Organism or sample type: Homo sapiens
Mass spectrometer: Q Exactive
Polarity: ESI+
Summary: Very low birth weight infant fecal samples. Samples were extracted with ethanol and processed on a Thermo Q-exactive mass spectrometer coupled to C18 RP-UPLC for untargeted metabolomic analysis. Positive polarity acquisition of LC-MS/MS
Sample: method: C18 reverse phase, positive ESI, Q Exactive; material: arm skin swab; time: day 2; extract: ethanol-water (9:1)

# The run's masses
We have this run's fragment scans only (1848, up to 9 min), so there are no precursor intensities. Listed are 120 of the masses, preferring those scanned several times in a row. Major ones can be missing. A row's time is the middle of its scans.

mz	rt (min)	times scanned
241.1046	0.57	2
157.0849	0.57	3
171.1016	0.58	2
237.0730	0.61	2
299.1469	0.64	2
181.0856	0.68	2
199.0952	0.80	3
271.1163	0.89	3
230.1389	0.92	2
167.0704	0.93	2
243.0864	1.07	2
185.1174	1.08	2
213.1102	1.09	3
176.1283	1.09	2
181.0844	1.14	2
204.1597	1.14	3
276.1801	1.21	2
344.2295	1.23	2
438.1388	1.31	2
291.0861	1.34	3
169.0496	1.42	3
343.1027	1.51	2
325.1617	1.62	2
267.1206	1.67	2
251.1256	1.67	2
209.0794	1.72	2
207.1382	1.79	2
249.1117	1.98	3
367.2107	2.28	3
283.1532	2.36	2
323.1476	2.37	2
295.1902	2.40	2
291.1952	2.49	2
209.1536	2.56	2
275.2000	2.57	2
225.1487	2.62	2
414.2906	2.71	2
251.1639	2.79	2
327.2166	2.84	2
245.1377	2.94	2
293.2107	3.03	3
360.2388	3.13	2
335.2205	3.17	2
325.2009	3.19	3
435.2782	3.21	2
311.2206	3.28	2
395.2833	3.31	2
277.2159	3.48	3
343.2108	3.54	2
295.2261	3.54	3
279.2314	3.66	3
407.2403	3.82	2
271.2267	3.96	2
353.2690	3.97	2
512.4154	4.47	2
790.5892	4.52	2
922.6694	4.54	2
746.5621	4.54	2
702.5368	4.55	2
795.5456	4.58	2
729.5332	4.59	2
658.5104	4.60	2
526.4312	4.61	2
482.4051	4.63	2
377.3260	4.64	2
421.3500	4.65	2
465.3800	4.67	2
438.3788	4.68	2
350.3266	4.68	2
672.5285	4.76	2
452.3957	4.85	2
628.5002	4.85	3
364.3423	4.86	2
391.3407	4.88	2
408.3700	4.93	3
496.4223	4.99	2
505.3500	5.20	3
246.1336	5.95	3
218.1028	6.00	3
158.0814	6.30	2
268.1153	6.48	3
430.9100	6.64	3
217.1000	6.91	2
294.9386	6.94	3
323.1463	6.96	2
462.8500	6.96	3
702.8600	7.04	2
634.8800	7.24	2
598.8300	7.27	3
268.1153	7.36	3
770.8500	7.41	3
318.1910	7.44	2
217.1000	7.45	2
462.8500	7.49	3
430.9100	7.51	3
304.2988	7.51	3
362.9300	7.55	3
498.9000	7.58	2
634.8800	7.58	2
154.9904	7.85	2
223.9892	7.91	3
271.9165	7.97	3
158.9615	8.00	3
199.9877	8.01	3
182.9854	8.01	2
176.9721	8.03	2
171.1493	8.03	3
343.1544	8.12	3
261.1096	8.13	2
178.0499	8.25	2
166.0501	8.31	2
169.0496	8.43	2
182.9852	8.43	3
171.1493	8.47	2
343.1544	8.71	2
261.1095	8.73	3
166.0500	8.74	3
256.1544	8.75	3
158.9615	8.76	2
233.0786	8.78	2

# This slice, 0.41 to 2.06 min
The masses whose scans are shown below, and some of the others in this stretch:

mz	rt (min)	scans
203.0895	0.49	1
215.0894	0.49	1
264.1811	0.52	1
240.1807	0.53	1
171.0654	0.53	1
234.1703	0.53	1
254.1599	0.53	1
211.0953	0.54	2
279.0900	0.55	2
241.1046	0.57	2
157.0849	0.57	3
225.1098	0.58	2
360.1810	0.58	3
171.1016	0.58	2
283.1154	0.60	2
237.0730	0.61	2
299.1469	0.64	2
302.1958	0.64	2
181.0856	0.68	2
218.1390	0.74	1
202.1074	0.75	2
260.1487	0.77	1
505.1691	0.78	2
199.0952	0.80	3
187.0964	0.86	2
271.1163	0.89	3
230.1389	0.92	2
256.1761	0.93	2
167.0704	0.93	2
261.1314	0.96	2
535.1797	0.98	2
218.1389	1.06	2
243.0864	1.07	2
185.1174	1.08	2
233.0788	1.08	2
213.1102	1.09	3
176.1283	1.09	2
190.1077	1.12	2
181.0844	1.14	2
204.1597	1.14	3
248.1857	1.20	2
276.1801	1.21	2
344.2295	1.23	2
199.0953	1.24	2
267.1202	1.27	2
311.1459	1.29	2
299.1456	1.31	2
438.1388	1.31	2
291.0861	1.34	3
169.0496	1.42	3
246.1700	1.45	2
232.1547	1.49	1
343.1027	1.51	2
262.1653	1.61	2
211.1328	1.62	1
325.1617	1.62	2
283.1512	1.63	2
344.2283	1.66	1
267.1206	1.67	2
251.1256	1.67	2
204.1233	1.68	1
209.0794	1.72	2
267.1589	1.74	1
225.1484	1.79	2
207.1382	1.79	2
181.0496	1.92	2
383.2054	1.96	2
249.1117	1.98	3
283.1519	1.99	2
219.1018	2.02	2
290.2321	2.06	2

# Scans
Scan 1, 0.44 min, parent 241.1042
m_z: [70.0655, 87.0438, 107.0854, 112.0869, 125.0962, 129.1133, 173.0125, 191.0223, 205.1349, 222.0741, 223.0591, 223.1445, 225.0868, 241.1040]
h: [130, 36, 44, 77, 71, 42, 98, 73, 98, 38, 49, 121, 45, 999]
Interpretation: By mass alone: 129.1133 C5H13N4+, 87.0438 C4H7O2+.

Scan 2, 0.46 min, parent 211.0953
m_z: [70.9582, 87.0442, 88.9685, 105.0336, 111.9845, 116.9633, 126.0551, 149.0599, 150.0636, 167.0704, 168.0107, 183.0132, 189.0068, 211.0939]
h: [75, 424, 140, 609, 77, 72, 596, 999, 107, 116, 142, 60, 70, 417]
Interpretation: Likely formula C11H14O4 ([M+H]+, ion C11H15O4+). Confidence 0.89.
Ranked candidates for C11H14O4 [M+H]+:
0.48 2-(2-Hydroxyethoxy)ethyl benzoate, O=C(OCCOCCO)c1ccccc1
0.52 other

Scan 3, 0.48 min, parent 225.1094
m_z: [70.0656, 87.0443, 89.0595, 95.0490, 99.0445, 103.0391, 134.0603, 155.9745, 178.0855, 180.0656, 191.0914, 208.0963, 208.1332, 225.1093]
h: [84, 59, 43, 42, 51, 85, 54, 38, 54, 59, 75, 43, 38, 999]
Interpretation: By mass alone: 103.0391 C4H7O3+, 99.0445 C5H7O2+, 89.0595 C4H9O2+, 87.0443 C4H7O2+.

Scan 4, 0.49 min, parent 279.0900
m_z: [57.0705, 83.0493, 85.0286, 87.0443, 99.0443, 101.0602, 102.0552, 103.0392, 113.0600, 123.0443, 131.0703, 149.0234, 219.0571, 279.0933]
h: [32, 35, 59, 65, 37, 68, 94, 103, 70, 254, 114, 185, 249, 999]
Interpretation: By mass alone: 113.0600 C6H9O2+, 103.0392 C4H7O3+, 101.0602 C5H9O2+, 87.0443 C4H7O2+, 85.0286 C4H5O2+.

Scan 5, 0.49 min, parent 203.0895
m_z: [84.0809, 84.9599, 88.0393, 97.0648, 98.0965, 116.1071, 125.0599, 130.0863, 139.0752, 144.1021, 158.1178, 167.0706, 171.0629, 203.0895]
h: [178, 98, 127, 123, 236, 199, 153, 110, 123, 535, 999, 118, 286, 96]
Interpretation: Mass differences fit CH4O to 171.0629. By mass alone: 98.0965 C6H12N+, 84.0809 C5H10N+.

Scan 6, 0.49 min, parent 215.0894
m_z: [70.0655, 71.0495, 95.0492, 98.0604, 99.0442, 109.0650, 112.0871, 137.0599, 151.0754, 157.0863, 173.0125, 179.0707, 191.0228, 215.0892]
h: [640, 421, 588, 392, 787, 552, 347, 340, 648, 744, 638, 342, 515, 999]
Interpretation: By mass alone: 98.0604 C5H8NO+, 71.0495 C4H7O+, 70.0655 C4H8N+.

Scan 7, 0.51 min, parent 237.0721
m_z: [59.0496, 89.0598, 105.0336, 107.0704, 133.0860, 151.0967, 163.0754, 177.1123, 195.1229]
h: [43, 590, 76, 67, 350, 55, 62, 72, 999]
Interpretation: By mass alone: 107.0704 C4H11O3+, 89.0598 C4H9O2+.

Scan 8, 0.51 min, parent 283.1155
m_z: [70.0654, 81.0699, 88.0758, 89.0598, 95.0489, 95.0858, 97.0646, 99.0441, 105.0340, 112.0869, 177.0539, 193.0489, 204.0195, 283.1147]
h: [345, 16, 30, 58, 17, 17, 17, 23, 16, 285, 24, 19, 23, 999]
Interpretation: By mass alone: 112.0869 C5H10N3+, 89.0598 C4H9O2+, 88.0758 C4H10NO+, 70.0654 C4H8N+.

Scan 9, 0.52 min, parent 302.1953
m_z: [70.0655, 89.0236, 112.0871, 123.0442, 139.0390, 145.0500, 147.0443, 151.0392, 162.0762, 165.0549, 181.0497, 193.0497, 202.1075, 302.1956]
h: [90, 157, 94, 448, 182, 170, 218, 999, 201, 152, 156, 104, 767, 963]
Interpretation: Ion formula probably C15H28NO5+. Confidence 0.56.
Ranked candidates for C15H27NO5 [M+H]+:
0.22 CC1(C)CC(O)CC(C)(C)N1CCOC(=O)CCC(=O)O
0.08 CC1(C)CC(O)CC(C)(C)N1CCOC(=O)CCOC=O
0.70 other

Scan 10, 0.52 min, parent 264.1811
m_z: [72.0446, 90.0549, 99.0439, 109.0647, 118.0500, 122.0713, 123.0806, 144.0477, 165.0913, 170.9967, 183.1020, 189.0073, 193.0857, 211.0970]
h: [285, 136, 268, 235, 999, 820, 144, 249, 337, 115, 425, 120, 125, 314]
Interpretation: Ion formula probably C12H26NO5+. Another ion of the same compound would help confirm this. Confidence 0.84.

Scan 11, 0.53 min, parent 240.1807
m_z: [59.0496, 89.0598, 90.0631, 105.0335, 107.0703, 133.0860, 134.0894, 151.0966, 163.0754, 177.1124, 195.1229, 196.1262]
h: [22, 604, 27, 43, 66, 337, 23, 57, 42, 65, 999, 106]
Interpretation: Mass differences fit C2H7N to 195.1229. [M+NH4]+ of C10H22O5, probably 3,6,9,12-Tetraoxatetradecan-1-ol, CCOCCOCCOCCOCCO. Confidence 0.73.
Ranked candidates for C10H22O5 [M+NH4]+:
0.73 3,6,9,12-Tetraoxatetradecan-1-ol, CCOCCOCCOCCOCCO
0.27 other

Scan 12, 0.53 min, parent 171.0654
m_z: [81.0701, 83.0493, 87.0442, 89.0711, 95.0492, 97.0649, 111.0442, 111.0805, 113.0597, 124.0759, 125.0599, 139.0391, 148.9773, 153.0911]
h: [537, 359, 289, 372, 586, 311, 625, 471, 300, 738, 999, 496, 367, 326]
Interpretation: Mass differences fit CH4O to 139.0391, CH2O2 to 125.0599, C2H4O2 to 111.0442, C2H2O3 to 97.0649. Likely formula C8H10O4 ([M+H]+, ion C8H11O4+). Confidence 0.81.

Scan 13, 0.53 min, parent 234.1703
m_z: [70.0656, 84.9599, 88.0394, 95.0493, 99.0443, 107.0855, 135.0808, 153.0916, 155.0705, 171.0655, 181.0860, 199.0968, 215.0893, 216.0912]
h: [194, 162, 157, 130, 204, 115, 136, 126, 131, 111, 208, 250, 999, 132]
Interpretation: Likely formula C11H20O4 ([M+NH4]+, ion C11H24NO4+).

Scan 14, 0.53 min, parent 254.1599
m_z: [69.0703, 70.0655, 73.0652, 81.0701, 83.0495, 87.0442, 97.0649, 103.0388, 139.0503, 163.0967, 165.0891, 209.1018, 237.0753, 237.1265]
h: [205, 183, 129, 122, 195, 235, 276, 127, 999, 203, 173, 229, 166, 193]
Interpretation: Mass differences fit C2H7N to 209.1018, C3H9NO2 to 163.0967. Likely formula C10H20O6 ([M+NH4]+, ion C10H24NO6+). A better scan would help confirm this. Confidence 0.79.

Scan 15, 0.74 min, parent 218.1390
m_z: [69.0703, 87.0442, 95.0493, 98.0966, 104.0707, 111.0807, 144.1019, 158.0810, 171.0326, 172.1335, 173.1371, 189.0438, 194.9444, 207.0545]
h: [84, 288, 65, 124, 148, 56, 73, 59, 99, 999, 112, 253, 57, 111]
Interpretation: Assigned ions: 172.1335 C9H18NO2+, 87.0442 C4H7O2+. The ion is C10H20NO4+. Confidence 1.00.

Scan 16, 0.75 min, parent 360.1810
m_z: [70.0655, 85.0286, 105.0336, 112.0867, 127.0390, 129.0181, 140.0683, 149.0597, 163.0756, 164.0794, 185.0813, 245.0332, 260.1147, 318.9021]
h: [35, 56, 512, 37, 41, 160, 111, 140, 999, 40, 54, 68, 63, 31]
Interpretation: Likely formula C20H22O5 ([M+NH4]+, ion C20H26NO5+). Confidence 0.93.

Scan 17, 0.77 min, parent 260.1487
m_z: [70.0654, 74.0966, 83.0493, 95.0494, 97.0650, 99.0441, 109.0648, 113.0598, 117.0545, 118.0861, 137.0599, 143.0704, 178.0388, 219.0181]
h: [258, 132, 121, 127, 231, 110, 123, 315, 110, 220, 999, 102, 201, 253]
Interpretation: The ion is C12H22NO5+. Confidence 1.00.

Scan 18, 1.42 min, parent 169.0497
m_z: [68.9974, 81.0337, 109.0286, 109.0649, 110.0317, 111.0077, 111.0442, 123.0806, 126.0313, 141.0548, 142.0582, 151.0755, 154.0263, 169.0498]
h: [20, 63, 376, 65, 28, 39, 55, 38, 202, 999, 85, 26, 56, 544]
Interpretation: Likely formula C8H8O4 ([M+H]+, ion C8H9O4+). Confidence 0.83.

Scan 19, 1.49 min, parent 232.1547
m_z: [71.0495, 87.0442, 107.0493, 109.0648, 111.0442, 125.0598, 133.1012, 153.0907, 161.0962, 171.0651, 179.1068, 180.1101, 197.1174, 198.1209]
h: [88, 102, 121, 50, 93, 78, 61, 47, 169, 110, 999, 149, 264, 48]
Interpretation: Likely formula C11H18O4 ([M+NH4]+, ion C11H22NO4+). Confidence 0.98.

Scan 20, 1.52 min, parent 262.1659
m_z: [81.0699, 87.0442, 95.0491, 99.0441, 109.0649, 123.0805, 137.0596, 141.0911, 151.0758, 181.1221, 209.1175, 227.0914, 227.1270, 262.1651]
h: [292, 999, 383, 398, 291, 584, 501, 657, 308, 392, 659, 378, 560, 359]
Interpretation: Fragment formulas: 209.1175 C12H17O3+, 141.0911 C8H13O2+, 87.0442 C4H7O2+. Likely formula C12H20O5 ([M+NH4]+, ion C12H24NO5+). Confidence 0.92.

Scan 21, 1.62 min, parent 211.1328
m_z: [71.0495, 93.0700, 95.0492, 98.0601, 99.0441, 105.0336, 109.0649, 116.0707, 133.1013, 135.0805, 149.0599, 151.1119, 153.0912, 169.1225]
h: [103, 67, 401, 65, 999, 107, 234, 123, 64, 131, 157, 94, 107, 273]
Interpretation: Assigned ions: 99.0441 C5H7O2+, 95.0492 C6H7O+. The ion is C12H19O3+. Confidence 1.00.

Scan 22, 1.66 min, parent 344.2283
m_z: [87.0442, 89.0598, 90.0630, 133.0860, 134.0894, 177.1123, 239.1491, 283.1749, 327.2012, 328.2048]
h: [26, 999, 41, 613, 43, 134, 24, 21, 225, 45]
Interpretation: heptaethylene glycol, OCCOCCOCCOCCOCCOCCOCCO; C14H30O8, [M+NH4]+. No standard was run. Confidence 0.96. Likely class: Organooxygen compounds.
Ranked candidates for C14H30O8 [M+NH4]+:
0.96 heptaethylene glycol, OCCOCCOCCOCCOCCOCCOCCO
0.04 other

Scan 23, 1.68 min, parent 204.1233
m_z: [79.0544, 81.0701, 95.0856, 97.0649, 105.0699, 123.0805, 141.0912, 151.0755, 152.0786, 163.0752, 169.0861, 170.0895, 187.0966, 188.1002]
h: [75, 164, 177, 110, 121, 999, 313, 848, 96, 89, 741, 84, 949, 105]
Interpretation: The ion is C9H18NO4+. Confidence 1.00.

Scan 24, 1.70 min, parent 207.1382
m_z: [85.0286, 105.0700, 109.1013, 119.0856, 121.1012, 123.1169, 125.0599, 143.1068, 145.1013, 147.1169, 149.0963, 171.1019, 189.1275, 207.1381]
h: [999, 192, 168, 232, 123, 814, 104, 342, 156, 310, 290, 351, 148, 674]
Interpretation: The ion is C13H19O2+. Confidence 1.00.

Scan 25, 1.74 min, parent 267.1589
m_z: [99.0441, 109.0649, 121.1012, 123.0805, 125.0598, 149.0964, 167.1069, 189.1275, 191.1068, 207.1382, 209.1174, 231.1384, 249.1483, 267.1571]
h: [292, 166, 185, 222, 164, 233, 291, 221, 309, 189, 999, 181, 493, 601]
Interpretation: The ion is C15H23O4+. Confidence 1.00.

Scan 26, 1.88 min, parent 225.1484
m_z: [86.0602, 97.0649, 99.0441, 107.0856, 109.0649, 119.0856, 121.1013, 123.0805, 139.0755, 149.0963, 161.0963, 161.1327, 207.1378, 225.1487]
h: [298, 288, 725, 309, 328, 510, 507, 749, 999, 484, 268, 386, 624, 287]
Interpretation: The ion is C13H21O3+. Confidence 1.00.

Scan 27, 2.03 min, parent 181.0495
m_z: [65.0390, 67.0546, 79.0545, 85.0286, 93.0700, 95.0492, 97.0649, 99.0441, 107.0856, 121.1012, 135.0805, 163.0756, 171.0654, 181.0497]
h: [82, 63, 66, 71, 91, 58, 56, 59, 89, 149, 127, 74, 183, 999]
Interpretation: Mass differences fit C3H2O3 to 95.0492. The ion is C9H9O4+. May be an in-source fragment. Confidence 1.00.

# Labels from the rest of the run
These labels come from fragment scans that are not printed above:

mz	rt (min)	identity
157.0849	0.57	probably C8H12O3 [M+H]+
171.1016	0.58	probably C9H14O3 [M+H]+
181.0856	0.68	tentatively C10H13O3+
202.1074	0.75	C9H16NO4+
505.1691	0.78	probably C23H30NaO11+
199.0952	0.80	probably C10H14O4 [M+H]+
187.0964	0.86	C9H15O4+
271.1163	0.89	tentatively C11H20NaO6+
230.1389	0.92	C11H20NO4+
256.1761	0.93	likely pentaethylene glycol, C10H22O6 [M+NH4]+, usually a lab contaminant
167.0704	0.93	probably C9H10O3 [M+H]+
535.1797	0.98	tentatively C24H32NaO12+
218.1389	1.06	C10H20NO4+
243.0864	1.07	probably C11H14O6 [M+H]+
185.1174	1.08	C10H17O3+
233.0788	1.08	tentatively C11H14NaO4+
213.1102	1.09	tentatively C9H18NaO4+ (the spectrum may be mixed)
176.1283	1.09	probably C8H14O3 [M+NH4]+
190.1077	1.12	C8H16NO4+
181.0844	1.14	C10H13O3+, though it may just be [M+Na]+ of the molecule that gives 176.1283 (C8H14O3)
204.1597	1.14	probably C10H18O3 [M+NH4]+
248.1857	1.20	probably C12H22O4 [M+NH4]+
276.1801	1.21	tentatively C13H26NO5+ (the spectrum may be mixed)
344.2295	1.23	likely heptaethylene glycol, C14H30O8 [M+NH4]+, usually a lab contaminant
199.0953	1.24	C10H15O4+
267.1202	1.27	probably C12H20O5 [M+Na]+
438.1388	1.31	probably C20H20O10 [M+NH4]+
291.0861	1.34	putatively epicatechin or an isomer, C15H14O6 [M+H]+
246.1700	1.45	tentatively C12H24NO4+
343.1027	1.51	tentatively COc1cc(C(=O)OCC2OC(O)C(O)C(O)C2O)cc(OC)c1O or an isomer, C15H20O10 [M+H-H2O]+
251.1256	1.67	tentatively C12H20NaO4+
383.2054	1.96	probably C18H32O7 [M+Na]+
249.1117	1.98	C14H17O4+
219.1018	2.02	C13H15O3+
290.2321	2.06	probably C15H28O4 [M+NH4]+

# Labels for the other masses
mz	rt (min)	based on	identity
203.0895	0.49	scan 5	unknown
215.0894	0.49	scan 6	unknown
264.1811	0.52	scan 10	tentatively C12H26NO5+
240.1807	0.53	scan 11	likely 3,6,9,12-Tetraoxatetradecan-1-ol, C10H22O5 [M+NH4]+, usually a lab contaminant
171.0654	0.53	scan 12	probably C8H10O4 [M+H]+
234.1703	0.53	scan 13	probably C11H20O4 [M+NH4]+
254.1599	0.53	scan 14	probably C10H20O6 [M+NH4]+
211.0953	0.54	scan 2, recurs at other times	probably C11H14O4 [M+H]+ (perhaps background, or a peak's tail)
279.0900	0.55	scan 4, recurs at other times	unknown (perhaps background, or a peak's tail)
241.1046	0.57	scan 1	unknown
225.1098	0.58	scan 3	unknown
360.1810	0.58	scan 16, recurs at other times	probably C20H22O5 [M+NH4]+ (perhaps background, or a peak's tail)
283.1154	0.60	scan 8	unknown
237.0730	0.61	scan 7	unknown
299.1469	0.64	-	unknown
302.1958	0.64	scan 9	tentatively C15H28NO5+
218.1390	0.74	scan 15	C10H20NO4+
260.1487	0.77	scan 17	C12H22NO5+
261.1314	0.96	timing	probably [M+Na]+ of the molecule that gives 256.1761 (likely pentaethylene glycol), usually a lab contaminant
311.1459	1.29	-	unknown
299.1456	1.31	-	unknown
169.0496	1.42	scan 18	probably C8H8O4 [M+H]+
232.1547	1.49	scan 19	probably C11H18O4 [M+NH4]+
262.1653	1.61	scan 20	probably C12H20O5 [M+NH4]+
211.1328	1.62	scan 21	C12H19O3+
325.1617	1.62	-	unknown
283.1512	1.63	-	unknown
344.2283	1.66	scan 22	heptaethylene glycol, C14H30O8 [M+NH4]+, usually a lab contaminant
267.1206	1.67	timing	probably [M+Na]+ of the molecule that gives 262.1653 (C12H20O5)
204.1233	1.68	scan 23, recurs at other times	C9H18NO4+ (perhaps background, or a peak's tail)
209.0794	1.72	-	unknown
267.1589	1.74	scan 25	C15H23O4+
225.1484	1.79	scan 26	C13H21O3+
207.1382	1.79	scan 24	C13H19O2+
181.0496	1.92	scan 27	C9H9O4+
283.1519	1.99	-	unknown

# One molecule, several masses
- At 0.93 min, 2 masses probably come from one molecule, likely pentaethylene glycol (C10H22O6), usually a lab contaminant: 256.1761 [M+NH4]+ and 261.1314 [M+Na]+.
- At 1.61 min, 2 masses probably come from one molecule, C12H20O5: 262.1653 [M+NH4]+ and 267.1206 [M+Na]+.